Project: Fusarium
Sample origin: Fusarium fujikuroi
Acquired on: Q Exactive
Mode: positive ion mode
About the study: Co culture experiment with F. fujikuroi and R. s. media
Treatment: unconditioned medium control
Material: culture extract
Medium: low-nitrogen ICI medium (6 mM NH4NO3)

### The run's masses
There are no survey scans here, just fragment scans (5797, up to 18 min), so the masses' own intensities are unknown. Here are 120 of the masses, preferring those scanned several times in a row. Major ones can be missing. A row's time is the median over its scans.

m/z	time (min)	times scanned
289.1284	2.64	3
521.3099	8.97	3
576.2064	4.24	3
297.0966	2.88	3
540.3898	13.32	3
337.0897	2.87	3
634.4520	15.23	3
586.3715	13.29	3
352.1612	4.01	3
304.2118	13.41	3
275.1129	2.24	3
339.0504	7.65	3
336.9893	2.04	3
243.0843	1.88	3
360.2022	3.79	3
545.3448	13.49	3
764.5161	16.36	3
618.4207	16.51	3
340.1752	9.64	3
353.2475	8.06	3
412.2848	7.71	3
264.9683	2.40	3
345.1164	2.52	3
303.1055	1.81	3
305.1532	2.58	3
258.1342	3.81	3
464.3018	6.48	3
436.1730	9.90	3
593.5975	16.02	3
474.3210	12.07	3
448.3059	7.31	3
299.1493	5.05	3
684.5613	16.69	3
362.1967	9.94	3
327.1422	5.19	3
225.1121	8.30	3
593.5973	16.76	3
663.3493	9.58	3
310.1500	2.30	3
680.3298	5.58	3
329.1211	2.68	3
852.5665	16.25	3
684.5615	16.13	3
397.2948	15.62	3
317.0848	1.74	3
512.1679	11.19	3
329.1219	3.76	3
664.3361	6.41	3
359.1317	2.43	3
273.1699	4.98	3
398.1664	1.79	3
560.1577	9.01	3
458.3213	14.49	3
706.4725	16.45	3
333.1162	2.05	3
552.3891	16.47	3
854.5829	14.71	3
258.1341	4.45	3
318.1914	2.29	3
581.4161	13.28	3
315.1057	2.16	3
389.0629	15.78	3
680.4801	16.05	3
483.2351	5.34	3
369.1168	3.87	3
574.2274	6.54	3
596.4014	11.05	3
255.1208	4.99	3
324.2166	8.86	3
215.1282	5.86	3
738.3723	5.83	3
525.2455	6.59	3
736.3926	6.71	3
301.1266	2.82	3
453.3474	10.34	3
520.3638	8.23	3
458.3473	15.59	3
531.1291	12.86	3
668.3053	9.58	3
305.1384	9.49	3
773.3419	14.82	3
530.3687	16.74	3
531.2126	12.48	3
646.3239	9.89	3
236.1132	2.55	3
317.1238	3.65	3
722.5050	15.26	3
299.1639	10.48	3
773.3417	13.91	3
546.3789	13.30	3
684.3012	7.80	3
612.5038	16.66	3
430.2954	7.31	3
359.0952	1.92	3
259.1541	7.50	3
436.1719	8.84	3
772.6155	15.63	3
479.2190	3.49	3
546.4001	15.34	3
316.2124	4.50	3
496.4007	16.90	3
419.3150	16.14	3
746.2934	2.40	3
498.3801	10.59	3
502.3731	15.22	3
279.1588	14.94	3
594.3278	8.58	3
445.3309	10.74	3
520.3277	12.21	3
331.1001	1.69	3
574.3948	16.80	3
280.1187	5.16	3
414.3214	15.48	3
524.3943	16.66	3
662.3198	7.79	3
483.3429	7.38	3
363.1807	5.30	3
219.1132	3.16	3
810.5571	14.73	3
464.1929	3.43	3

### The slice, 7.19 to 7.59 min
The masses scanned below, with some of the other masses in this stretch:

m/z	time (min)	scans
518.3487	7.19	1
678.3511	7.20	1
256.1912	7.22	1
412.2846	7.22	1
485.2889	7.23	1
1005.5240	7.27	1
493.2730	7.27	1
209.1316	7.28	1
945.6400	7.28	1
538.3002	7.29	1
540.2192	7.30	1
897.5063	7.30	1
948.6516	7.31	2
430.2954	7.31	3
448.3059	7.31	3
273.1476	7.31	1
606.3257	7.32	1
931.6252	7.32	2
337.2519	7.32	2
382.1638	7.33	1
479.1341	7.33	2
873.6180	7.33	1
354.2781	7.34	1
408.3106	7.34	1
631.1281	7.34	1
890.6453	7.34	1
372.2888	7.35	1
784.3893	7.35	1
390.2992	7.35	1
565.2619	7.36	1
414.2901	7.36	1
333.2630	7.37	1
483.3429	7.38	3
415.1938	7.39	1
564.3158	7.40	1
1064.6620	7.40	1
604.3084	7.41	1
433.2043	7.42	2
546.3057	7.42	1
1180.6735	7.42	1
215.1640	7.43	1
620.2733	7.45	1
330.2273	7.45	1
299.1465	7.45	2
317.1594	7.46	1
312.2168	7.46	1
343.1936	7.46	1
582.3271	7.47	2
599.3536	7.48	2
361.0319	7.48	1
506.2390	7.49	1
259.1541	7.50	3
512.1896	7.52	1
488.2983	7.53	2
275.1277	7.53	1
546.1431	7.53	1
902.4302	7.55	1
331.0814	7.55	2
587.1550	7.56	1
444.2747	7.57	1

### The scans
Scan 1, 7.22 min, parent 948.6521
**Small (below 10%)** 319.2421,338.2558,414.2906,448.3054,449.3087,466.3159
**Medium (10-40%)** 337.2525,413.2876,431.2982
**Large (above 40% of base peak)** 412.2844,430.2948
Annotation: [2M+NH4]+ of C26H43NO6; probably glycocholic acid, CC(CCC(=O)NCC(=O)O)C1CCC2C3C(O)CC4CC(O)CCC4(C)C3CC(O)C12C or a near isomer. Another ion of the same compound would help confirm this. (p = 0.89).
Assigned peaks: m/z 319.2421 C24H31+

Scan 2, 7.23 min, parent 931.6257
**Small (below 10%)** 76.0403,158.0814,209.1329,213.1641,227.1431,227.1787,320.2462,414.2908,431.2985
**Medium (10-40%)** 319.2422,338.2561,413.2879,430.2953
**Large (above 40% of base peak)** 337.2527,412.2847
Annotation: Elutes with scan 1, and together they fit one molecule, C26H43NO6, as [2M+NH4]+ there and [2M+H]+ here. The ion is then C52H87N2O12+.
Assigned peaks: m/z 76.0403 C2H6NO2+; m/z 158.0814 C7H12NO3+; m/z 227.1431 C16H19O+; m/z 319.2422 C24H31+; m/z 337.2527 C24H33O+; m/z 412.2847 C26H38NO3+; m/z 430.2953 C26H40NO4+

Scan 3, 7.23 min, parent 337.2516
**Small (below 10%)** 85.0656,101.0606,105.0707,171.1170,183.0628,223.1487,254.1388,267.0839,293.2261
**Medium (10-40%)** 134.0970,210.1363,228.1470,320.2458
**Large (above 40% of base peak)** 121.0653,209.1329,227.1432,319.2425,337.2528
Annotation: Tentative composition C24H33O+. May be an in-source fragment. (p = 0.81).
Assigned peaks: m/z 85.0656 C5H9O+; m/z 105.0707 C8H9+; m/z 121.0653 C8H9O+; m/z 171.1170 C13H15+; m/z 209.1329 C16H17+; m/z 223.1487 C17H19+; m/z 227.1432 C16H19O+; m/z 293.2261 C22H29+ (loss of C2H4O); m/z 319.2425 C24H31+ (loss of H2O); m/z 337.2528 precursor

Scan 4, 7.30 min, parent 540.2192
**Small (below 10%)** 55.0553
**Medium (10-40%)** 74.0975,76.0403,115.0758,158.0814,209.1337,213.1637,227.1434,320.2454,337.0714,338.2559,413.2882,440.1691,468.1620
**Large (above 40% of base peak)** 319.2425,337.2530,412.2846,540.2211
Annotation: By mass alone: 76.0403 C2H6NO2+, 74.0975 C4H12N+, 55.0553 C4H7+. No confident formula. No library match.

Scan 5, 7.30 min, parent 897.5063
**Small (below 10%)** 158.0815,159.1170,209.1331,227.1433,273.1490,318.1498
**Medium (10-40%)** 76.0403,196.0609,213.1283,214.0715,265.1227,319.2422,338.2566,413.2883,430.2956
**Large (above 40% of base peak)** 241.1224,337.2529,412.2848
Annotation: By mass alone: 159.1170 C12H15+, 76.0403 C2H6NO2+. No confident formula. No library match.

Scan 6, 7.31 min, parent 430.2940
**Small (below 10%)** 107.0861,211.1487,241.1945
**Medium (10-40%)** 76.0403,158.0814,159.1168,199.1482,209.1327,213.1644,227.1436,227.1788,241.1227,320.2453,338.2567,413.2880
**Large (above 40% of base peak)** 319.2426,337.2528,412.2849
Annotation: Comes out with scan 1, and the two masses fit one molecule, C26H43NO6, as [2M+NH4]+ there and [M+H-2H2O]+ here. So this ion is probably C26H40NO4+.
Assigned peaks: m/z 76.0403 C2H6NO2+; m/z 107.0861 C8H11+; m/z 158.0814 C7H12NO3+; m/z 159.1168 C12H15+; m/z 199.1482 C15H19+; m/z 209.1327 C16H17+; m/z 211.1487 C16H19+; m/z 213.1644 C16H21+; m/z 227.1436 C16H19O+; m/z 241.1227 C16H17O2+; m/z 241.1945 C18H25+; m/z 319.2426 C24H31+; m/z 337.2528 C24H33O+ (loss of C2H7NO3); m/z 412.2849 C26H38NO3+ (loss of H2O)

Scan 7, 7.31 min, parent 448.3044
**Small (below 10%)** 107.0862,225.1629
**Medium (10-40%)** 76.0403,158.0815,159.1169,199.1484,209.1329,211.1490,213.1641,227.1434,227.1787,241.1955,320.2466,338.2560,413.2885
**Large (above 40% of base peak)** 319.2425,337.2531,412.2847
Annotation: Comes out with scan 1, and the two masses fit one molecule, C26H43NO6, as [2M+NH4]+ there and [M+H-H2O]+ here. C26H43NO6, seen as [M+H-H2O]+. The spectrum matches glycocholic acid, C12CC(O)C3(C)C(C(C)CCC(=O)NCC(=O)O)CCC3C1C(O)CC1CC(O)CCC12C (MSI level 2).
Assigned peaks: m/z 76.0403 C2H6NO2+; m/z 107.0862 C8H11+; m/z 158.0815 C7H12NO3+; m/z 159.1169 C12H15+; m/z 199.1484 C15H19+; m/z 209.1329 C16H17+; m/z 211.1490 C16H19+; m/z 213.1641 C16H21+; m/z 227.1434 C16H19O+; m/z 241.1955 C18H25+; m/z 319.2425 C24H31+; m/z 337.2531 C24H33O+; m/z 412.2847 C26H38NO3+ (loss of 2 H2O)

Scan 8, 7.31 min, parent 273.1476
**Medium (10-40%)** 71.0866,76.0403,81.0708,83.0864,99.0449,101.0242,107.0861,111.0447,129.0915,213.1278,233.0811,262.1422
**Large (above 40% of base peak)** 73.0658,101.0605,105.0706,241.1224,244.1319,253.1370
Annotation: Tentative composition C17H21O3+. A better scan would help confirm this. (p = 0.75).
Assigned peaks: m/z 71.0866 C5H11+; m/z 73.0658 C4H9O+; m/z 81.0708 C6H9+; m/z 83.0864 C6H11+; m/z 99.0449 C5H7O2+; m/z 101.0242 C4H5O3+; m/z 101.0605 C5H9O2+; m/z 105.0706 C8H9+; m/z 107.0861 C8H11+; m/z 111.0447 C6H7O2+; m/z 129.0915 C7H13O2+; m/z 213.1278 C15H17O+ (loss of C2H4O2); m/z 241.1224 C16H17O2+ (loss of CH4O)

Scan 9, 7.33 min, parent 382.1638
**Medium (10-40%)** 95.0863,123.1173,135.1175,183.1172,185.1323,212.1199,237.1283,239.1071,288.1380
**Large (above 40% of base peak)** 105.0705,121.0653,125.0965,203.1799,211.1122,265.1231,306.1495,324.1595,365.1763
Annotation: Ion formula C22H24NO5+; adduct and structure open. A better scan would help confirm this. (p = 0.94).
Assigned peaks: m/z 95.0863 C7H11+; m/z 105.0705 C8H9+; m/z 121.0653 C8H9O+; m/z 123.1173 C9H15+; m/z 125.0965 C8H13O+; m/z 135.1175 C10H15+; m/z 183.1172 C14H15+; m/z 185.1323 C14H17+; m/z 211.1122 C15H15O+; m/z 212.1199 C15H16O+•; m/z 237.1283 C17H17O+; m/z 239.1071 C16H15O2+; m/z 265.1231 C18H17O2+; m/z 288.1380 C20H18NO+ (loss of C2H6O4); m/z 306.1495 C20H20NO2+ (loss of C2H4O3); m/z 324.1595 C20H22NO3+ (loss of C2H2O2)

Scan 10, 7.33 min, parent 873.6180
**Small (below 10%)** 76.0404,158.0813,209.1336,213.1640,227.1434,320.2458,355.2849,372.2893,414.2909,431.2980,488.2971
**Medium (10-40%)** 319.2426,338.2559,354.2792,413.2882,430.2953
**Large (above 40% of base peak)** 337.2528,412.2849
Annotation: Tentative composition C50H85N2O10+. A better scan would help confirm this. (p = 0.73).
Ranked candidates: CC(CCC(=O)NCC(=O)OC1CCC2(C)C(C1)CC(O)C1C2CC(O)C2(C)C(C(C)CCC(=O)O)CCC12)C1CCC2C3C(O)CC4CC(O)CCC4(C)C3CC(O)C12C as [M+NH4]+ 0.12; CC(CCC(=O)NC(O)C(O)NC(=O)CCC(C)C1CCC2C3C(O)CC4CC(O)CCC4(C)C3CC(O)C12C)C1CCC2C3C(O)CC4CC(O)CCC4(C)C3CC(O)C12C as [M+H]+ (in silico) 0.04; CC(CCC(=O)OC1CCC2(C)C(C1)CC(O)C1C2CC(O)C2(C)C(C(C)CCC(=O)NCC(=O)O)CCC12)C1CCC2C3C(O)CC4CC(O)CCC4(C)C3CC(O)C12C as [M+NH4]+ 0.03; something else 0.81
Assigned peaks: m/z 158.0813 C7H12NO3+; m/z 227.1434 C16H19O+; m/z 319.2426 C24H31+; m/z 337.2528 C24H33O+; m/z 354.2792 C24H36NO+; m/z 372.2893 C24H38NO2+; m/z 412.2849 C26H38NO3+; m/z 430.2953 C26H40NO4+

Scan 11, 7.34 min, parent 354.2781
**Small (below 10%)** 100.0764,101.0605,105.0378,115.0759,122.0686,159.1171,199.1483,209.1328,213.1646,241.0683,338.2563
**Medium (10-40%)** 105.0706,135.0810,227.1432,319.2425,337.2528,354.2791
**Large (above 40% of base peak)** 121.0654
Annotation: Neutral losses: NH3 to 337.2528, H2O + NH3 to 319.2425. Candidate ion formulas, none certain: C24H36NO+ 0.87. Top candidate: [M+H]+ of C24H35NO. Under C24H36NO+: fragment formulas: 337.2528 C24H33O+, 319.2425 C24H31+, 227.1432 C16H19O+, 213.1646 C16H21+, 209.1328 C16H17+, 199.1483 C15H19+, 159.1171 C12H15+, 135.0810 C9H11O+, 121.0654 C8H9O+, 105.0706 C8H9+, 100.0764 C5H10NO+. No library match.

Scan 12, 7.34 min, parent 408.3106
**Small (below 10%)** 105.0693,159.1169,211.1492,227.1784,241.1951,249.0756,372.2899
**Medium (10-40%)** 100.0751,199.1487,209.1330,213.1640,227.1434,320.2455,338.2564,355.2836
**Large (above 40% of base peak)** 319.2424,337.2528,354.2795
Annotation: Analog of Gln-CA (CC(CCC(=O)NC(CCC(N)=O)C(=O)O)C1CCC2C3C(O)CC4CC(O)CCC4(C)C3CC(O)C12C); mass difference -129.0426, -C5H7NO3. That gives C24H41NO4 ([M+H]+). The scaffold is a hypothesis.
Assigned peaks: m/z 100.0751 C5H10NO+; m/z 159.1169 C12H15+; m/z 199.1487 C15H19+; m/z 209.1330 C16H17+; m/z 211.1492 C16H19+; m/z 213.1640 C16H21+; m/z 319.2424 C24H31+; m/z 337.2528 C24H33O+; m/z 354.2795 C24H36NO+ (loss of 3 H2O); m/z 372.2899 C24H38NO2+ (loss of 2 H2O)

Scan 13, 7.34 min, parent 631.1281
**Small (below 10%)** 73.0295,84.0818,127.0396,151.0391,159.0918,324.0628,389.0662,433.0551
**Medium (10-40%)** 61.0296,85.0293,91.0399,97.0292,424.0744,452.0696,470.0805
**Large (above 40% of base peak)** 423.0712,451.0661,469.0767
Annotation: Neutral losses: C6H10O5 to 469.0767, C6H12O6 to 451.0661. By mass alone: 127.0396 C6H7O3+, 97.0292 C5H5O2+, 91.0399 C3H7O3+, 85.0293 C4H5O2+, 84.0818 C5H10N+, 73.0295 C3H5O2+, 61.0296 C2H5O2+. No confident formula. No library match.

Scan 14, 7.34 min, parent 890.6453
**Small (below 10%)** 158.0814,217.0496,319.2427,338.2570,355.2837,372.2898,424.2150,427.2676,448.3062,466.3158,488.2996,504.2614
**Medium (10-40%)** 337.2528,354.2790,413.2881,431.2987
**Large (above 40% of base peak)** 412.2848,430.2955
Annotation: Tentative composition C50H88N3O10+. Another ion of the same compound would help confirm this. (p = 0.60).
Assigned peaks: m/z 217.0496 C12H9O4+; m/z 319.2427 C24H31+; m/z 337.2528 C24H33O+; m/z 354.2790 C24H36NO+; m/z 372.2898 C24H38NO2+; m/z 412.2848 C26H38NO3+; m/z 430.2955 C26H40NO4+; m/z 448.3062 C26H42NO5+

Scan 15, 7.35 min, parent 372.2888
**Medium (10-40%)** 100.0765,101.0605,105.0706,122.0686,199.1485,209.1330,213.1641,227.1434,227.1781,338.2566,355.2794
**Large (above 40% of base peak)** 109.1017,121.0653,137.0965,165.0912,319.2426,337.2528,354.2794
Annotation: Appears at about the same time as scan 12, and together they fit one molecule, C24H41NO4, as [M+H]+ there and [M+H-2H2O]+ here. So this ion is probably C24H38NO2+.
Assigned peaks: m/z 100.0765 C5H10NO+; m/z 101.0605 C5H9O2+; m/z 105.0706 C8H9+; m/z 109.1017 C8H13+; m/z 121.0653 C8H9O+; m/z 137.0965 C9H13O+; m/z 165.0912 C10H13O2+; m/z 199.1485 C15H19+; m/z 213.1641 C16H21+; m/z 227.1434 C16H19O+; m/z 319.2426 C24H31+ (loss of 2 H2O + NH3); m/z 337.2528 C24H33O+ (loss of H2O + NH3); m/z 354.2794 C24H36NO+ (loss of H2O)

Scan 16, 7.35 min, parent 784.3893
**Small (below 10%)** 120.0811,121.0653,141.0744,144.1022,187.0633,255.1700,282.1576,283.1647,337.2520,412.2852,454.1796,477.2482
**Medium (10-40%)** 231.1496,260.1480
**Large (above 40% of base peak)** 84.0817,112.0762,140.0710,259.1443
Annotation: By mass alone: 120.0811 C8H10N+, 84.0817 C5H10N+. Often a marker: 84.0817 (lysine or pipecolate immonium); isomers are possible. No confident formula. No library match.

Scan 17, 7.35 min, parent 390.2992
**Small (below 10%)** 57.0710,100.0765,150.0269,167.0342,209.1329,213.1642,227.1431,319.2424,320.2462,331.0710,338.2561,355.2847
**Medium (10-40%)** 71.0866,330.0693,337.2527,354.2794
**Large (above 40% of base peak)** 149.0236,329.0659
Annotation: Ion formula C24H40NO3+; adduct and structure open. (p = 0.97).
Assigned peaks: m/z 57.0710 C4H9+; m/z 71.0866 C5H11+; m/z 100.0765 C5H10NO+; m/z 149.0236 C8H5O3+; m/z 209.1329 C16H17+; m/z 319.2424 C24H31+; m/z 337.2527 C24H33O+ (loss of 2 H2O + NH3); m/z 354.2794 C24H36NO+ (loss of 2 H2O)

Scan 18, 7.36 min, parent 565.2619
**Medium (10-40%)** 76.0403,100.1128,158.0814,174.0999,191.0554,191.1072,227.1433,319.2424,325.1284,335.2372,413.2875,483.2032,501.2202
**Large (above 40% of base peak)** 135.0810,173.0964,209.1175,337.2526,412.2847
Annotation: Ion C29H41O11+, likely [M+H]+ of C29H40O11; structure open. (p = 0.92).
Assigned peaks: m/z 135.0810 C9H11O+; m/z 173.0964 C12H13O+; m/z 191.0554 C7H11O6+; m/z 191.1072 C12H15O2+; m/z 209.1175 C12H17O3+; m/z 227.1433 C16H19O+; m/z 319.2424 C24H31+; m/z 325.1284 C16H21O7+; m/z 335.2372 C24H31O+; m/z 337.2526 C24H33O+; m/z 483.2032 C27H31O8+

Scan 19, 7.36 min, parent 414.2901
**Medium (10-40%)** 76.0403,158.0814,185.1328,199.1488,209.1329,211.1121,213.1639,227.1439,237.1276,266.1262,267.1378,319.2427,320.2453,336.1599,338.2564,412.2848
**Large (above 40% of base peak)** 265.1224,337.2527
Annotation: By mass alone: 76.0403 C2H6NO2+. No confident formula. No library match.

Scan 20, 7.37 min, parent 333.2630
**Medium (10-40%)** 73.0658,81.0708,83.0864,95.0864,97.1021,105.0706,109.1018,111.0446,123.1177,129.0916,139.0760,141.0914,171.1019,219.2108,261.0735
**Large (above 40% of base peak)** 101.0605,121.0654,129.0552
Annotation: Ion C18H37O5+, likely [M+H]+ of C18H36O5; structure open. (p = 0.86).
Assigned peaks: m/z 73.0658 C4H9O+; m/z 81.0708 C6H9+; m/z 83.0864 C6H11+; m/z 95.0864 C7H11+; m/z 97.1021 C7H13+; m/z 101.0605 C5H9O2+; m/z 105.0706 C8H9+; m/z 109.1018 C8H13+; m/z 111.0446 C6H7O2+; m/z 121.0654 C8H9O+; m/z 123.1177 C9H15+; m/z 129.0552 C6H9O3+; m/z 129.0916 C7H13O2+; m/z 139.0760 C8H11O2+; m/z 141.0914 C8H13O2+; m/z 171.1019 C9H15O3+; m/z 219.2108 C16H27+

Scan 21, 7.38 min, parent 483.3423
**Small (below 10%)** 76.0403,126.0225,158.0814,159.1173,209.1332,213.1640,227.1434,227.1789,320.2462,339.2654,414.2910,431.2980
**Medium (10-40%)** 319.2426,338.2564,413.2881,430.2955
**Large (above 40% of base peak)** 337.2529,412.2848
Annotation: Elutes with scan 1, and the two masses fit one molecule, C26H43NO6, as [2M+NH4]+ there and [M+NH4]+ here. [M+NH4]+ of C26H43NO6, probably glycocholic acid, CC(CCC(=O)NCC(=O)O)C1CCC2C3C(O)CC4CC(O)CCC4(C)C3CC(O)C12C. (p = 0.70).
Ranked candidates for C26H43NO6 [M+NH4]+: glycocholic acid, CC(CCC(=O)NCC(=O)O)C1CCC2C3C(O)CC4CC(O)CCC4(C)C3CC(O)C12C 0.70; glycohyocholic acid, CC(CCC(=O)NCC(=O)O)C1CCC2C3C(O)C(O)C4CC(O)CCC4(C)C3CCC12C 0.06; CC(CCC(=O)NCC(=O)O)C1CCC2C3(O)CCC4CC(O)CCC4(C)C3CC(O)C12C 0.03; something else 0.21
Assigned peaks: m/z 76.0403 C2H6NO2+; m/z 158.0814 C7H12NO3+; m/z 209.1332 C16H17+; m/z 213.1640 C16H21+; m/z 227.1434 C16H19O+; m/z 319.2426 C24H31+; m/z 337.2529 C24H33O+; m/z 412.2848 C26H38NO3+; m/z 430.2955 C26H40NO4+ (loss of 2 H2O + NH3)

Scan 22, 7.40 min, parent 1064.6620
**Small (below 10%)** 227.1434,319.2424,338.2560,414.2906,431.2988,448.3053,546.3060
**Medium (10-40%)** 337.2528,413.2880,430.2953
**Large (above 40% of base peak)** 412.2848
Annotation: Tentative composition C56H94N3O16+. Another ion of the same compound would help confirm this. (p = 0.69).
Assigned peaks: m/z 319.2424 C24H31+; m/z 337.2528 C24H33O+; m/z 412.2848 C26H38NO3+

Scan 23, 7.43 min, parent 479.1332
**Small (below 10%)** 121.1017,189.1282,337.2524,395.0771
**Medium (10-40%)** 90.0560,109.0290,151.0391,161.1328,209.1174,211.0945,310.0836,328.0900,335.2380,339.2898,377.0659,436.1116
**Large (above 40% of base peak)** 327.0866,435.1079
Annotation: By mass alone: 161.1328 C12H17+, 121.1017 C9H13+, 109.0290 C6H5O2+, 90.0560 C3H8NO2+. No confident formula. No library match.

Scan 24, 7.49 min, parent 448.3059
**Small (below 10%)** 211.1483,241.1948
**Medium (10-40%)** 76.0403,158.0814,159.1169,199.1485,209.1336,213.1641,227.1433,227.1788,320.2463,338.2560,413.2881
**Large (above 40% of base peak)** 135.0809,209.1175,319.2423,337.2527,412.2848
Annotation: This mass peaks at the same time as that of scan 1, and together they fit one molecule, C26H43NO6, as [2M+NH4]+ there and [M+H-H2O]+ here. The ion is then C26H42NO5+.
Assigned peaks: m/z 76.0403 C2H6NO2+; m/z 135.0809 C9H11O+; m/z 158.0814 C7H12NO3+; m/z 159.1169 C12H15+; m/z 199.1485 C15H19+; m/z 209.1175 C12H17O3+; m/z 209.1336 C16H17+; m/z 211.1483 C16H19+; m/z 213.1641 C16H21+; m/z 227.1433 C16H19O+; m/z 227.1788 C17H23+; m/z 241.1948 C18H25+; m/z 319.2423 C24H31+; m/z 337.2527 C24H33O+; m/z 412.2848 C26H38NO3+ (loss of 2 H2O)

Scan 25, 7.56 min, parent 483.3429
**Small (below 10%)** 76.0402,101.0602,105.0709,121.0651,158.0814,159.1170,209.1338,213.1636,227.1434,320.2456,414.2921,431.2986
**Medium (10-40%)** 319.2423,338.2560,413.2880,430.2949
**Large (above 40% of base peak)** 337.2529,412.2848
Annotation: This mass peaks at the same time as that of scan 1, and the two masses fit one molecule, C26H43NO6, as [2M+NH4]+ there and [M+NH4]+ here. Tentatively glycocholic acid, CC(CCC(=O)NCC(=O)O)C1CCC2C3C(O)CC4CC(O)CCC4(C)C3CC(O)C12C (C26H43NO6, [M+NH4]+). (p = 0.70).
Ranked candidates for C26H43NO6 [M+NH4]+: glycocholic acid, CC(CCC(=O)NCC(=O)O)C1CCC2C3C(O)CC4CC(O)CCC4(C)C3CC(O)C12C 0.70; glycohyocholic acid, CC(CCC(=O)NCC(=O)O)C1CCC2C3C(O)C(O)C4CC(O)CCC4(C)C3CCC12C 0.06; CC(CCC(=O)NCC(=O)O)C1CCC2C3(O)CCC4CC(O)CCC4(C)C3CC(O)C12C 0.03; something else 0.21
Assigned peaks: m/z 76.0402 C2H6NO2+; m/z 121.0651 C8H9O+; m/z 158.0814 C7H12NO3+; m/z 209.1338 C16H17+; m/z 213.1636 C16H21+; m/z 227.1434 C16H19O+; m/z 319.2423 C24H31+; m/z 337.2529 C24H33O+; m/z 412.2848 C26H38NO3+; m/z 430.2949 C26H40NO4+ (loss of 2 H2O + NH3)

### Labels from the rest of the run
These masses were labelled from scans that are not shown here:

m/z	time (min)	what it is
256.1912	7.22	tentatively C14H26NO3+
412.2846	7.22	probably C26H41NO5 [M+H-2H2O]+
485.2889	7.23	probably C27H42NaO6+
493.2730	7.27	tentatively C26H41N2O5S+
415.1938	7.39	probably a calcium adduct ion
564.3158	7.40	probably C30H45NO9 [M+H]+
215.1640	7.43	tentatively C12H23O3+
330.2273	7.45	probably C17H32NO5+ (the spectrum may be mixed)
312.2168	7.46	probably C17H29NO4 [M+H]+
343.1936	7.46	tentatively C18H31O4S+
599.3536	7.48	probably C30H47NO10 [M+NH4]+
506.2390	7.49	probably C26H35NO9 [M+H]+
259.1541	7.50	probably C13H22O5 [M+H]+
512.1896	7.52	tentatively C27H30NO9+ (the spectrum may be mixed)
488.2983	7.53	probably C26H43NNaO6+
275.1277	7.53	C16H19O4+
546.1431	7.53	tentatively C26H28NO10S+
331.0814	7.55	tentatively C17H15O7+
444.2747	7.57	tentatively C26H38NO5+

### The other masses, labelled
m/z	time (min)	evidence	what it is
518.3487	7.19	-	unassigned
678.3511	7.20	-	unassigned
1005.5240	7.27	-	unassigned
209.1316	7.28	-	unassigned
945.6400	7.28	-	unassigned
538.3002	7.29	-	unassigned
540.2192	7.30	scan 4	unassigned
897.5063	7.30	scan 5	unassigned
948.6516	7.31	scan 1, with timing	probably [2M+NH4]+ of the molecule that gives 483.3429 (likely glycocholic acid)
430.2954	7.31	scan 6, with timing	probably [M+H-2H2O]+ of the molecule that gives 483.3429 (likely glycocholic acid)
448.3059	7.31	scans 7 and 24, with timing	probably [M+H-H2O]+ of the molecule that gives 483.3429 (likely glycocholic acid)
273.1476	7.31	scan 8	tentatively C17H21O3+
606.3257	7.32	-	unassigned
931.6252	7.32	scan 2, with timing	probably [2M+H]+ of the molecule that gives 483.3429 (likely glycocholic acid)
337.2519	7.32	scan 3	tentatively C24H33O+
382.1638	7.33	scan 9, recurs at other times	probably C22H24NO5+ (perhaps background, or a peak's tail)
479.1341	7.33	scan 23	unassigned
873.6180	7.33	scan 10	tentatively C50H85N2O10+
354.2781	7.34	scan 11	unassigned
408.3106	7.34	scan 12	probably C24H41NO4 [M+H]+
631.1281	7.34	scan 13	unassigned
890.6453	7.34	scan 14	tentatively C50H88N3O10+
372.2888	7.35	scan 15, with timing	probably [M+H-2H2O]+ of the molecule that gives 408.3106 (C24H41NO4)
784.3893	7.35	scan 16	unassigned
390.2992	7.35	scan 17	C24H40NO3+
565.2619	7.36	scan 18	probably C29H40O11 [M+H]+
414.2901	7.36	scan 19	unassigned
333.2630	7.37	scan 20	probably C18H36O5 [M+H]+
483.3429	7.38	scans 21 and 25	likely glycocholic acid, C26H43NO6 [M+NH4]+
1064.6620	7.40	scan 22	tentatively C56H94N3O16+
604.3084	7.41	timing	probably [M+Na]+ of the molecule that gives 599.3536 (C30H47NO10)
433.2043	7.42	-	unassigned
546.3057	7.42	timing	probably [M+H-2H2O]+ of the molecule that gives 599.3536 (C30H47NO10)
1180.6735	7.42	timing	probably [2M+NH4]+ of the molecule that gives 599.3536 (C30H47NO10)
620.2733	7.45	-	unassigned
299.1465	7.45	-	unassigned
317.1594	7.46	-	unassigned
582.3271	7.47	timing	probably [M+H]+ of the molecule that gives 599.3536 (C30H47NO10)
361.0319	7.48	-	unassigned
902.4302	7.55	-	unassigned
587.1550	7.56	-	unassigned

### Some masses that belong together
- At 7.34 min, 2 masses probably come from one molecule, C24H41NO4: 408.3106 [M+H]+ and 372.2888 [M+H-2H2O]+.
- At 7.38 min, 5 masses probably come from one molecule, likely glycocholic acid (C26H43NO6): 483.3429 [M+NH4]+, 448.3059 [M+H-H2O]+, 430.2954 [M+H-2H2O]+, 931.6252 [2M+H]+ and 948.6516 [2M+NH4]+.
- At 7.48 min, 5 masses probably come from one molecule, C30H47NO10: 599.3536 [M+NH4]+, 582.3271 [M+H]+, 604.3084 [M+Na]+, 546.3057 [M+H-2H2O]+ and 1180.6735 [2M+NH4]+.